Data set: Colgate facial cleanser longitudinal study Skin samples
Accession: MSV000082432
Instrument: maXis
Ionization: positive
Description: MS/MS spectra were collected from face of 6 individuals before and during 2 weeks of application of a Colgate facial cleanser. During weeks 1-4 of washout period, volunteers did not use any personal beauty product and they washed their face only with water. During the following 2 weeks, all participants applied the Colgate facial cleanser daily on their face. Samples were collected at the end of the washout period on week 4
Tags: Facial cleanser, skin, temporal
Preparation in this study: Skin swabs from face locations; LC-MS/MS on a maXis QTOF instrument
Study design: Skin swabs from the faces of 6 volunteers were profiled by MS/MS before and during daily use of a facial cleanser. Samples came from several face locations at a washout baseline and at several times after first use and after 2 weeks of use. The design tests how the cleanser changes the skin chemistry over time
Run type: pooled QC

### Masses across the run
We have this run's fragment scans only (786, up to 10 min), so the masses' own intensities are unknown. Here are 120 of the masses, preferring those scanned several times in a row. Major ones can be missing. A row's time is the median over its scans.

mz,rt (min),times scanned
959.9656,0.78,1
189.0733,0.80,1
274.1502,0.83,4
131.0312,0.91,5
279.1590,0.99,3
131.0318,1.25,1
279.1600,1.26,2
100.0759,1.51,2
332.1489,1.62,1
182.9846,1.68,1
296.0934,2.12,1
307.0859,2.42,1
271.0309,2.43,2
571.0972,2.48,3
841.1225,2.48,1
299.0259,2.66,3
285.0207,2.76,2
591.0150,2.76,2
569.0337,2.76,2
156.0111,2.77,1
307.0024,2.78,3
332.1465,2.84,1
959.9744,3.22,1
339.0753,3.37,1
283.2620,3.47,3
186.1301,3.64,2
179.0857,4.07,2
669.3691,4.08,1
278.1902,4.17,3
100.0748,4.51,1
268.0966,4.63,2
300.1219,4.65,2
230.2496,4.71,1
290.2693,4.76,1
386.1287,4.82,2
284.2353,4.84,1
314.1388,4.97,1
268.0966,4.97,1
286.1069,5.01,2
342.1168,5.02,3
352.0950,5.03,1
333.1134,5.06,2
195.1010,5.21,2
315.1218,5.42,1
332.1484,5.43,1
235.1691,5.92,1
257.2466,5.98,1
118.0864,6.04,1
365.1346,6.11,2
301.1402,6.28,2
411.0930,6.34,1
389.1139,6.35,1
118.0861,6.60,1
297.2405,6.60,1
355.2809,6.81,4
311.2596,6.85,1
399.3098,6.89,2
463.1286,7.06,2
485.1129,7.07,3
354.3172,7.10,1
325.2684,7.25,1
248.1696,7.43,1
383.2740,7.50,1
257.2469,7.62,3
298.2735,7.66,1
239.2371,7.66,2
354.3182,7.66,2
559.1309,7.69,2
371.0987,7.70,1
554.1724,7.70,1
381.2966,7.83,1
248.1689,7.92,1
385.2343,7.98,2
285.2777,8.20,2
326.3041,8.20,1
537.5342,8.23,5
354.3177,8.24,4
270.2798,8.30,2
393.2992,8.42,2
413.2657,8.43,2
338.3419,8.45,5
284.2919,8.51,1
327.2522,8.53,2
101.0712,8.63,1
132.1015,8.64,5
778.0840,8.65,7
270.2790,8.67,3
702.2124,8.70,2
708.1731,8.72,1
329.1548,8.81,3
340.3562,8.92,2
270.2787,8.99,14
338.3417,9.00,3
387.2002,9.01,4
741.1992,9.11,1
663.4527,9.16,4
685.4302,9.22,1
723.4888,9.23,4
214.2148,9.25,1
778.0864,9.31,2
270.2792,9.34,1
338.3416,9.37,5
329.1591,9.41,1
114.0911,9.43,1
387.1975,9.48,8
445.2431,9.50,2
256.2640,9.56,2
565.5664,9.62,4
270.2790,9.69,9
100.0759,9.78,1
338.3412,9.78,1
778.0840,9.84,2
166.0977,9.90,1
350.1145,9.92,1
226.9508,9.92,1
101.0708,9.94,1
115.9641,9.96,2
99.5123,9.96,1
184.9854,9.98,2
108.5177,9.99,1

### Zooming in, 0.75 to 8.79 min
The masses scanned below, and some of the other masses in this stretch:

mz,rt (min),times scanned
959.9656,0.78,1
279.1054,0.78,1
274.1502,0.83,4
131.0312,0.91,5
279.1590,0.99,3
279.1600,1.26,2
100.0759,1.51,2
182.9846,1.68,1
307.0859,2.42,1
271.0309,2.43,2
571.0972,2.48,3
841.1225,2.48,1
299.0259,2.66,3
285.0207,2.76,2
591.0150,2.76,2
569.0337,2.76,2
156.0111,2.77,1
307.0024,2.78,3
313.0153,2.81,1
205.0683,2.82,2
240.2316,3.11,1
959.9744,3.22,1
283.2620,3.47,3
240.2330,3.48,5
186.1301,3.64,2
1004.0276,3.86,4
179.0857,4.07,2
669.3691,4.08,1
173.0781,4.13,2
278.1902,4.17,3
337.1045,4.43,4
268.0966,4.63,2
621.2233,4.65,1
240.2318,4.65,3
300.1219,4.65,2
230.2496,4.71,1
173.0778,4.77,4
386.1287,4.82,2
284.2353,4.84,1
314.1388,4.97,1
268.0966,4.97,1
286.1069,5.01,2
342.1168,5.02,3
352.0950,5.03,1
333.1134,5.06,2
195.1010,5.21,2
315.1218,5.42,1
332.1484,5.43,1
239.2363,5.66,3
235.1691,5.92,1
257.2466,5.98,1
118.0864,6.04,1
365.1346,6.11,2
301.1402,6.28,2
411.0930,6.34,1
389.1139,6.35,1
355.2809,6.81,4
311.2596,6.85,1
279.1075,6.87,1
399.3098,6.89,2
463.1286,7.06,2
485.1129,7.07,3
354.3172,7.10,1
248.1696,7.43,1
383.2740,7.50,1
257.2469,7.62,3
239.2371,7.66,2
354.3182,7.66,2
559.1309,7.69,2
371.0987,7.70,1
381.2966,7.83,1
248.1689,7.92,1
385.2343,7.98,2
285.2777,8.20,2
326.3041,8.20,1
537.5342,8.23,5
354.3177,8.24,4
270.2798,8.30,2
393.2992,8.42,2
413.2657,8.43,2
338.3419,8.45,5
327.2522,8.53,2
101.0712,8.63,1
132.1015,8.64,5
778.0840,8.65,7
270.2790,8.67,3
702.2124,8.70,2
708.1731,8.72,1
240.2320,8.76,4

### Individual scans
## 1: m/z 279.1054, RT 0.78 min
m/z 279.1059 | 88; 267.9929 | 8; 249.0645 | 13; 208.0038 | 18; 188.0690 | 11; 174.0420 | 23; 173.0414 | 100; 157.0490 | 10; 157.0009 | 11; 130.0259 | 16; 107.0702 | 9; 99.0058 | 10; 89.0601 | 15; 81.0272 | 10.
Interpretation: Low-mass fragments fit 107.0702 C4H11O3+, 89.0601 C4H9O2+. Often a marker: 89.0601 (polyethylene glycol unit); isomers are possible. Formula: undetermined. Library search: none.

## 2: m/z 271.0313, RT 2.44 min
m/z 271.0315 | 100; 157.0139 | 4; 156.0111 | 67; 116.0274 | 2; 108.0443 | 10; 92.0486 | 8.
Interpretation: Neutral formula C9H10N4O2S2 ([M+H]+); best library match sulfamethizole, SMILES c1cc(S(=O)(=O)Nc2nnc(C)s2)ccc1N. Belongs to Benzenoids / Benzene and substituted derivatives.

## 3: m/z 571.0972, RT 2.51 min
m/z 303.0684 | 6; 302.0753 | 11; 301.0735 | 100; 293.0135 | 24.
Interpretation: Formula candidates: C27H24O12P+ 0.08. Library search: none.

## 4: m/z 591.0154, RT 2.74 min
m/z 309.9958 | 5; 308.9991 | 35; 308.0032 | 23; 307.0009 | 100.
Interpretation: Ion formula C20H18Cl2N8NaO4S2+; adduct and structure open. (p = 0.97)

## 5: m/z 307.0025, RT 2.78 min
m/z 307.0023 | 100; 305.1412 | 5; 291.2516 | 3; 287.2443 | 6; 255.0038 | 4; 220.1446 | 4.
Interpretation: Ion formula C10H9ClN4NaO2S+; adduct and structure open. This ion alone may not settle the call.

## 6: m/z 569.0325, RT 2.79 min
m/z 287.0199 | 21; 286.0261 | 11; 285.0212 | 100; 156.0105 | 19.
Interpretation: Ion formula C20H19Cl2N8O4S2+; adduct and structure open. (p = 0.99)

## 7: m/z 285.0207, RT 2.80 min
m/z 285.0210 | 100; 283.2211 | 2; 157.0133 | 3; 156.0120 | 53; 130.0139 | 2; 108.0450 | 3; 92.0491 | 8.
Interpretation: Tentatively Sulfaclozine, Nc1ccc(S(=O)(=O)Nc2cncc(Cl)n2)cc1 or a related isomer (C10H9ClN4O2S, [M+H]+). (p = 0.65) Likely class: Benzene and substituted derivatives. A better scan would help confirm this.

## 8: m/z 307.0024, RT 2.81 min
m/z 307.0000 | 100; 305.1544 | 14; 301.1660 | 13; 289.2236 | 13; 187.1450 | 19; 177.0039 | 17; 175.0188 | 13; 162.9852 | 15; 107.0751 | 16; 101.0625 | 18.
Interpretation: Elutes with scan 7, and the two masses fit one molecule, C10H9ClN4O2S, as [M+H]+ there and [M+Na]+ here. So this ion is probably C10H9ClN4NaO2S+.

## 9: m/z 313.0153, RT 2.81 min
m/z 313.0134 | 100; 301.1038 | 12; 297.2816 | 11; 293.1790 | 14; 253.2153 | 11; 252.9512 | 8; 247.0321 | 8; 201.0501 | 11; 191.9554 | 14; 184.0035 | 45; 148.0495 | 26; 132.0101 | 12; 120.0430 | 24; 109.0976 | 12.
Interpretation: Tentative composition C11H10ClN4O3S+. (p = 0.66). Likely class: Benzene and substituted derivatives.
Chance of each structure for C11H9ClN4O3S [M+H]+:
  0.13 4-[(6-chloropyrazin-2-yl)sulfamoyl]benzamide, NC(=O)c1ccc(S(=O)(=O)Nc2cncc(Cl)n2)cc1
  0.87 other

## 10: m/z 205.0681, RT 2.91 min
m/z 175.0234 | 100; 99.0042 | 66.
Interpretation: Tentative composition C6H14NaO6+. This ion alone may not settle the call.

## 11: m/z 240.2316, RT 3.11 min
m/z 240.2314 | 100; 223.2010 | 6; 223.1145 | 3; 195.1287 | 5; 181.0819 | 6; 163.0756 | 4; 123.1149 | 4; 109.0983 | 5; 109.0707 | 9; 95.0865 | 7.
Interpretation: Tentative composition C15H30NO+.

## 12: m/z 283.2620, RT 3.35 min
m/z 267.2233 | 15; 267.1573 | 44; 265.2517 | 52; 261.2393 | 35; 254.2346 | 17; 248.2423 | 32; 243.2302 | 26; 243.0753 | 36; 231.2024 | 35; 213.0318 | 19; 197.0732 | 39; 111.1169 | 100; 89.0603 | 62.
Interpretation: Precursor loses H2O to 265.2517. Ion C18H35O2+, likely [M+H]+ of C18H34O2; structure open.

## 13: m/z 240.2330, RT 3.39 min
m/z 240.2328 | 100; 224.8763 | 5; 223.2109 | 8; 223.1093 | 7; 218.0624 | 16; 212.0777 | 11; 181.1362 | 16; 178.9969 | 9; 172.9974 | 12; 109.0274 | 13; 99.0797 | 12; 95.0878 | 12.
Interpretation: Tentative composition C15H30NO+. A better scan would help confirm this.

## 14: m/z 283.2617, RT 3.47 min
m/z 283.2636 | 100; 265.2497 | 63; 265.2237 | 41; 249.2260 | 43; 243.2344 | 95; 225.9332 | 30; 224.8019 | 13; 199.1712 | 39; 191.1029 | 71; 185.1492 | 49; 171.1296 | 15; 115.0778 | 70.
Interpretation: Precursor loses H2O to 265.2497. Tentative composition C18H35O2+.

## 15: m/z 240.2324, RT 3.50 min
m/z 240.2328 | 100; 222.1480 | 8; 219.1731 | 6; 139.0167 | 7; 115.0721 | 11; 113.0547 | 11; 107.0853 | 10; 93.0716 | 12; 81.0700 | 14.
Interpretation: Tentative composition C15H30NO+.

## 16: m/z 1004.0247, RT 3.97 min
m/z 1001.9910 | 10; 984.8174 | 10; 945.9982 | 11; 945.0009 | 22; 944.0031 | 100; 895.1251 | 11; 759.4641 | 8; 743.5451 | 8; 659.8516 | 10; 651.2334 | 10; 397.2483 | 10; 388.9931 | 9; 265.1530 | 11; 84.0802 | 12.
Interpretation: Precursor loses C2H4O2 to 944.0031. Low-mass fragments fit 84.0802 C5H10N+. Formula: undetermined. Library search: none.

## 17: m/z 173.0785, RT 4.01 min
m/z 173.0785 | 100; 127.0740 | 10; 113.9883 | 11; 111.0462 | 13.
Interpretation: Precursor loses CH2O2 to 127.0740. Tentative composition C6H14NaO4+.

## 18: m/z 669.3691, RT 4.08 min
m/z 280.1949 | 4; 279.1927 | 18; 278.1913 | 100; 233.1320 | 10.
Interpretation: Ion formula C42H50N2NaO4+; adduct and structure open. (p = 0.91).
Chance of each structure for C21H25NO2 [2M+Na]+:
  0.15 CN(C)CCCC1(OC=O)c2ccccc2CCc2ccccc21 (in silico)
  0.85 other

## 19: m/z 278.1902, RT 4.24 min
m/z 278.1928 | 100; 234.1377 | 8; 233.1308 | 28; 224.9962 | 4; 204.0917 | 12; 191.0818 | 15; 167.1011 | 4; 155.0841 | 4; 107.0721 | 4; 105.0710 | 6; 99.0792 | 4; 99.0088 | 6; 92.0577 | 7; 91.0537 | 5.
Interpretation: Low-mass fragments fit 105.0710 C8H9+. Formula: undetermined. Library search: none.

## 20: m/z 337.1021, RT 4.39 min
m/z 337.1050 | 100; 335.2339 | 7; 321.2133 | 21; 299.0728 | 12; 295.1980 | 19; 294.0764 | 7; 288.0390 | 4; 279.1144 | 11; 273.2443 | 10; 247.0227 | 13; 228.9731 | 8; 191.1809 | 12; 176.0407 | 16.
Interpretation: Tentative composition C18H18NaO5+. This ion alone may not settle the call.

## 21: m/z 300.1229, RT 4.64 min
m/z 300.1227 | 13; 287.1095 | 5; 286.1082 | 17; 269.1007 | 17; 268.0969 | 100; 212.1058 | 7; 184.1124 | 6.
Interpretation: Ion C17H18NO4+, likely [M+H]+ of C17H17NO4; structure open. (p = 1.00).
Chance of each structure for C17H17NO4 [M+H]+:
  0.20 COC(=O)c1cc2cc3c4c(c2oc1=O)CCCN4CCC3 (in silico)
  0.80 other

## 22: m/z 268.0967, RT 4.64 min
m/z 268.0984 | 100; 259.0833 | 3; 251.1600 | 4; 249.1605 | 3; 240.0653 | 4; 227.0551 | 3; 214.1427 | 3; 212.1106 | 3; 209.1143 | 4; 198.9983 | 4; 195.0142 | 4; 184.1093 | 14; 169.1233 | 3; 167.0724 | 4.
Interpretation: Precursor loses C2H4 to 240.0653. Tentative composition C16H14NO3+. A better scan would help confirm this.

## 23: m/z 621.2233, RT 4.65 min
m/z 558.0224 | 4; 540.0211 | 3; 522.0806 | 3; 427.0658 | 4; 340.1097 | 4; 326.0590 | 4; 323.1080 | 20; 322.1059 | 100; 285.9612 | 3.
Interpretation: Comes out with scan 21, and together they fit one molecule, C17H17NO4, as [M+H]+ there and [2M+Na]+ here. So this ion is probably C34H34N2NaO8+.

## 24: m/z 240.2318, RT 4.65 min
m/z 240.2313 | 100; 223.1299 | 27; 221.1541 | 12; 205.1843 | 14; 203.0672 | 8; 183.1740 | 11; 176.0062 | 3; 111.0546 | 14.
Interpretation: Tentative composition C15H30NO+. A better scan would help confirm this.

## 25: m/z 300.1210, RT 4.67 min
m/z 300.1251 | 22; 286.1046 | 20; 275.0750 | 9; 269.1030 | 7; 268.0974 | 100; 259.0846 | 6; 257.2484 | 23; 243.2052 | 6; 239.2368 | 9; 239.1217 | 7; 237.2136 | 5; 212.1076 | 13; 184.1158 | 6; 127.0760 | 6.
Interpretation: Ion C17H18NO4+, likely [M+H]+ of C17H17NO4; structure open. A better scan would help confirm this. (p = 0.80)

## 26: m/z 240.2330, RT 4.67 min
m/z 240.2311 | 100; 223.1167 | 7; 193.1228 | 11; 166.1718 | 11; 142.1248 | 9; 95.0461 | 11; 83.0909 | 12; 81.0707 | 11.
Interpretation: Tentative composition C15H30NO+. A better scan would help confirm this.

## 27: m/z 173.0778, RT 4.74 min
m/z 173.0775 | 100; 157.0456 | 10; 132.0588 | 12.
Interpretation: Tentative composition C6H14NaO4+. A better scan would help confirm this.

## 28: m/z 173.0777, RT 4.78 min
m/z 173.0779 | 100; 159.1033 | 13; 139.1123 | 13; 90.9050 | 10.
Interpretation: Tentative composition C6H14NaO4+. A better scan would help confirm this.

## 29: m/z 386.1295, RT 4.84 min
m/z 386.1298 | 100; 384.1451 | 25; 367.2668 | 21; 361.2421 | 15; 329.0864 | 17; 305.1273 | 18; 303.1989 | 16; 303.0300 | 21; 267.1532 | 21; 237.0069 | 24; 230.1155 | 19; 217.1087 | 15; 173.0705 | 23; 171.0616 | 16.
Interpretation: Tentative composition C18H20N5O3S+. A better scan would help confirm this.

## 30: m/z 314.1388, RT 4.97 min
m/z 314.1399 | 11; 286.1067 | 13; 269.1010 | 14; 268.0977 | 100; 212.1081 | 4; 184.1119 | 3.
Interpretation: Precursor loses C2H4 to 286.1067, C2H6O to 268.0977. [M+H]+ of C18H19NO4, probably Coumarin 314, CCOC(=O)c1cc2cc3c4c(c2oc1=O)CCCN4CCC3. (p = 0.90). Likely class: Coumarins and derivatives.
Chance of each structure for C18H19NO4 [M+H]+:
  0.90 Coumarin 314, CCOC(=O)c1cc2cc3c4c(c2oc1=O)CCCN4CCC3
  0.10 other

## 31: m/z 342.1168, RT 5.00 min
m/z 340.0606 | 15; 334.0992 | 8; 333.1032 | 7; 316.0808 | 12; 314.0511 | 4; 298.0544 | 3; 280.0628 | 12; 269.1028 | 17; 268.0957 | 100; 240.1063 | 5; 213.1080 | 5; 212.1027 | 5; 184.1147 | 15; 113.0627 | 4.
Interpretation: Likely metal adduct ion. (p = 0.51)

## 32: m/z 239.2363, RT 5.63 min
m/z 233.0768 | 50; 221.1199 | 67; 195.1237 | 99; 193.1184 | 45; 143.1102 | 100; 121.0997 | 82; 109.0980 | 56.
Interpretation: Ion C16H31O+, likely [M+H]+ of C16H30O; structure open. Some main peaks are unassigned, so the spectrum may be mixed.

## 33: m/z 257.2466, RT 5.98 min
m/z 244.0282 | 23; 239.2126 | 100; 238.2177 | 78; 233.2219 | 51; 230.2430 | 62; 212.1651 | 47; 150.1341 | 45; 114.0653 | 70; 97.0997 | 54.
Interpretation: Low-mass fragments fit 97.0997 C7H13+. Formula: undetermined. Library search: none.

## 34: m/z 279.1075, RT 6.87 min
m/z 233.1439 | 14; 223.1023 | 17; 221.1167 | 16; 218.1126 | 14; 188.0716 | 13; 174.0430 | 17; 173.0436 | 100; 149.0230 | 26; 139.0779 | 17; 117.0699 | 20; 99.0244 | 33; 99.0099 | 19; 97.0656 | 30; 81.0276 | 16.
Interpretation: Low-mass fragments fit 97.0656 C6H9O+. Formula: undetermined. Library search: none.

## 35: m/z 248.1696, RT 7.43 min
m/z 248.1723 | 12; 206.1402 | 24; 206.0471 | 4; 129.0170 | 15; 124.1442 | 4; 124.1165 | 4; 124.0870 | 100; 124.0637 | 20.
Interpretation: Tentative composition C12H19N6+. What was isolated is the M+1 isotope of that ion. (p = 0.64)

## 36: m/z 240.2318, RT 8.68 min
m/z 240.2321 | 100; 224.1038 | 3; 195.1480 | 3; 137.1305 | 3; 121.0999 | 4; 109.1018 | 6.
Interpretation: Ion formula C15H30NO+; adduct and structure open. (p = 1.00)

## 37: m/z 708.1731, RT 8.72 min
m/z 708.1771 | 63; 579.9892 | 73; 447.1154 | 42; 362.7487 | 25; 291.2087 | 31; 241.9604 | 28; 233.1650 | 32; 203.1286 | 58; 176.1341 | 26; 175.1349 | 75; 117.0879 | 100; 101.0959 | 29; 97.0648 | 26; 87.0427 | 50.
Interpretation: Low-mass fragments fit 87.0427 C4H7O2+. Formula: undetermined. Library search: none.

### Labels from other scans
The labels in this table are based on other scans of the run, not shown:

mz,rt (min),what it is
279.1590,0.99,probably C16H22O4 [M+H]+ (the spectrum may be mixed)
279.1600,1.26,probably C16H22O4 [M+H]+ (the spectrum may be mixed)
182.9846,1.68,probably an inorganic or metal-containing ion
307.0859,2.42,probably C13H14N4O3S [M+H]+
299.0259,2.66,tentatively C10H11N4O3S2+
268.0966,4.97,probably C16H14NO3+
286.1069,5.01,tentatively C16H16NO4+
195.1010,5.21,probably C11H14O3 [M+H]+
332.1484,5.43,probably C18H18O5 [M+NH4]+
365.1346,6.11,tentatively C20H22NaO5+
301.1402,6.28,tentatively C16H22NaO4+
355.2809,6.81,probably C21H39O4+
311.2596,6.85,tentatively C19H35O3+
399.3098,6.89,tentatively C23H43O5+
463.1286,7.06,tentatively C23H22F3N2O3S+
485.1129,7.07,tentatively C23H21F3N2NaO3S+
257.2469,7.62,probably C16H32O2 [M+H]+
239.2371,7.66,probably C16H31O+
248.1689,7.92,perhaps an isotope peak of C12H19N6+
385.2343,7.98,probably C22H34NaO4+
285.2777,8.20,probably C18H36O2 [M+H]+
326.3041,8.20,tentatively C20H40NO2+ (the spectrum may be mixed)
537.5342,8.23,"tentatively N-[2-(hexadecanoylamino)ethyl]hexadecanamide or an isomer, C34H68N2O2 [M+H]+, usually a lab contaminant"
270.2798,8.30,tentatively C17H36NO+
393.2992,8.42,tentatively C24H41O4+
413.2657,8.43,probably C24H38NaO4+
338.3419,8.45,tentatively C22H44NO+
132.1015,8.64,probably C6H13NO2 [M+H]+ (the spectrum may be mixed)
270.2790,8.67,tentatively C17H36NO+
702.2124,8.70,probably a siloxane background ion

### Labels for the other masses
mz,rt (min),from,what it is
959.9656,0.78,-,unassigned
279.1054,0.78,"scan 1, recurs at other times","unassigned (perhaps background, or a peak's tail)"
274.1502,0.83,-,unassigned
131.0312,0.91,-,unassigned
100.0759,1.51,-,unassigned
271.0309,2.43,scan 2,"putatively sulfamethizole, C9H10N4O2S2 [M+H]+, often an added standard"
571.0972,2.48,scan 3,unassigned
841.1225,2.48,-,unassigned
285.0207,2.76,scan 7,"tentatively Sulfaclozine or an isomer, C10H9ClN4O2S [M+H]+, often an added standard"
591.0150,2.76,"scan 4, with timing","probably [2M+Na]+ of the molecule that gives 285.0207 (tentatively Sulfaclozine or an isomer), often an added standard"
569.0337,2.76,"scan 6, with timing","probably [2M+H]+ of the molecule that gives 285.0207 (tentatively Sulfaclozine or an isomer), often an added standard"
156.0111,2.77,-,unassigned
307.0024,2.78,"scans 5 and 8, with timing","probably [M+Na]+ of the molecule that gives 285.0207 (tentatively Sulfaclozine or an isomer), often an added standard"
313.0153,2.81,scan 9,tentatively C11H10ClN4O3S+
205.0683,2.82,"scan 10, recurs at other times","tentatively C6H14NaO6+ (perhaps background, or a peak's tail)"
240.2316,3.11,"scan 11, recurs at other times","tentatively C15H30NO+ (perhaps background, or a peak's tail)"
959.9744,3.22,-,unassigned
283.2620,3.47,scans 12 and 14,probably C18H34O2 [M+H]+
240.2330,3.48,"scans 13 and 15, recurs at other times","tentatively C15H30NO+ (perhaps background, or a peak's tail)"
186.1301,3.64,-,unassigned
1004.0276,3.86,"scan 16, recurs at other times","unassigned (perhaps background, or a peak's tail)"
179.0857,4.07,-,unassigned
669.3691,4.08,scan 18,C42H50N2NaO4+
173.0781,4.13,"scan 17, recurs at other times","tentatively C6H14NaO4+ (perhaps background, or a peak's tail)"
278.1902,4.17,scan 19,unassigned
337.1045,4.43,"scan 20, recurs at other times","tentatively C18H18NaO5+ (perhaps background, or a peak's tail)"
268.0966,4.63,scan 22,tentatively C16H14NO3+
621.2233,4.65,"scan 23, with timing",probably [2M+Na]+ of the molecule that gives 300.1219 (C17H17NO4)
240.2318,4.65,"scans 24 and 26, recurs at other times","tentatively C15H30NO+ (perhaps background, or a peak's tail)"
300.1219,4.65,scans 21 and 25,probably C17H17NO4 [M+H]+
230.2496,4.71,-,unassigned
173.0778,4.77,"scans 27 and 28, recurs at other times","tentatively C6H14NaO4+ (perhaps background, or a peak's tail)"
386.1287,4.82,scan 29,tentatively C18H20N5O3S+
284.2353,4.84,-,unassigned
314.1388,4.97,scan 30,"likely Coumarin 314, C18H19NO4 [M+H]+, usually a lab contaminant"
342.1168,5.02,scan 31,probably a metal adduct ion
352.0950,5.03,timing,"probably [M+K]+ of the molecule that gives 314.1388 (likely Coumarin 314), usually a lab contaminant"
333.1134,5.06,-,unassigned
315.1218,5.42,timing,probably [M+H]+ of the molecule that gives 332.1484 (C18H18O5)
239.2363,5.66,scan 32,probably C16H30O [M+H]+ (the spectrum may be mixed)
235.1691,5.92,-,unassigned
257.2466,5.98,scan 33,unassigned
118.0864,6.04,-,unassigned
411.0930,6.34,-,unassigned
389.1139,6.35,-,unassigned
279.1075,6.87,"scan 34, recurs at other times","unassigned (perhaps background, or a peak's tail)"
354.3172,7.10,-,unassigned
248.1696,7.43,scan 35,perhaps an isotope peak of C12H19N6+
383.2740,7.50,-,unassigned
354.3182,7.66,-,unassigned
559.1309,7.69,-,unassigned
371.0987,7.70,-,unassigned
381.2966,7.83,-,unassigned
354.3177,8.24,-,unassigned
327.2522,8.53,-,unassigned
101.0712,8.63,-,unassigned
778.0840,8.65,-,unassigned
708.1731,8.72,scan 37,unassigned
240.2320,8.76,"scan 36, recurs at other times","C15H30NO+ (perhaps background, or a peak's tail)"

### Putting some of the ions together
- At 2.76 min, 4 masses probably come from one molecule, tentatively Sulfaclozine or an isomer (C10H9ClN4O2S), often an added standard: 285.0207 [M+H]+, 307.0024 [M+Na]+, 569.0337 [2M+H]+ and 591.0150 [2M+Na]+.
- At 4.65 min, 2 masses probably come from one molecule, C17H17NO4: 300.1219 [M+H]+ and 621.2233 [2M+Na]+.
- At 4.97 min, 2 masses probably come from one molecule, likely Coumarin 314 (C18H19NO4), usually a lab contaminant: 314.1388 [M+H]+ and 352.0950 [M+K]+.
- At 5.43 min, 2 masses probably come from one molecule, C18H18O5: 332.1484 [M+NH4]+ and 315.1218 [M+H]+.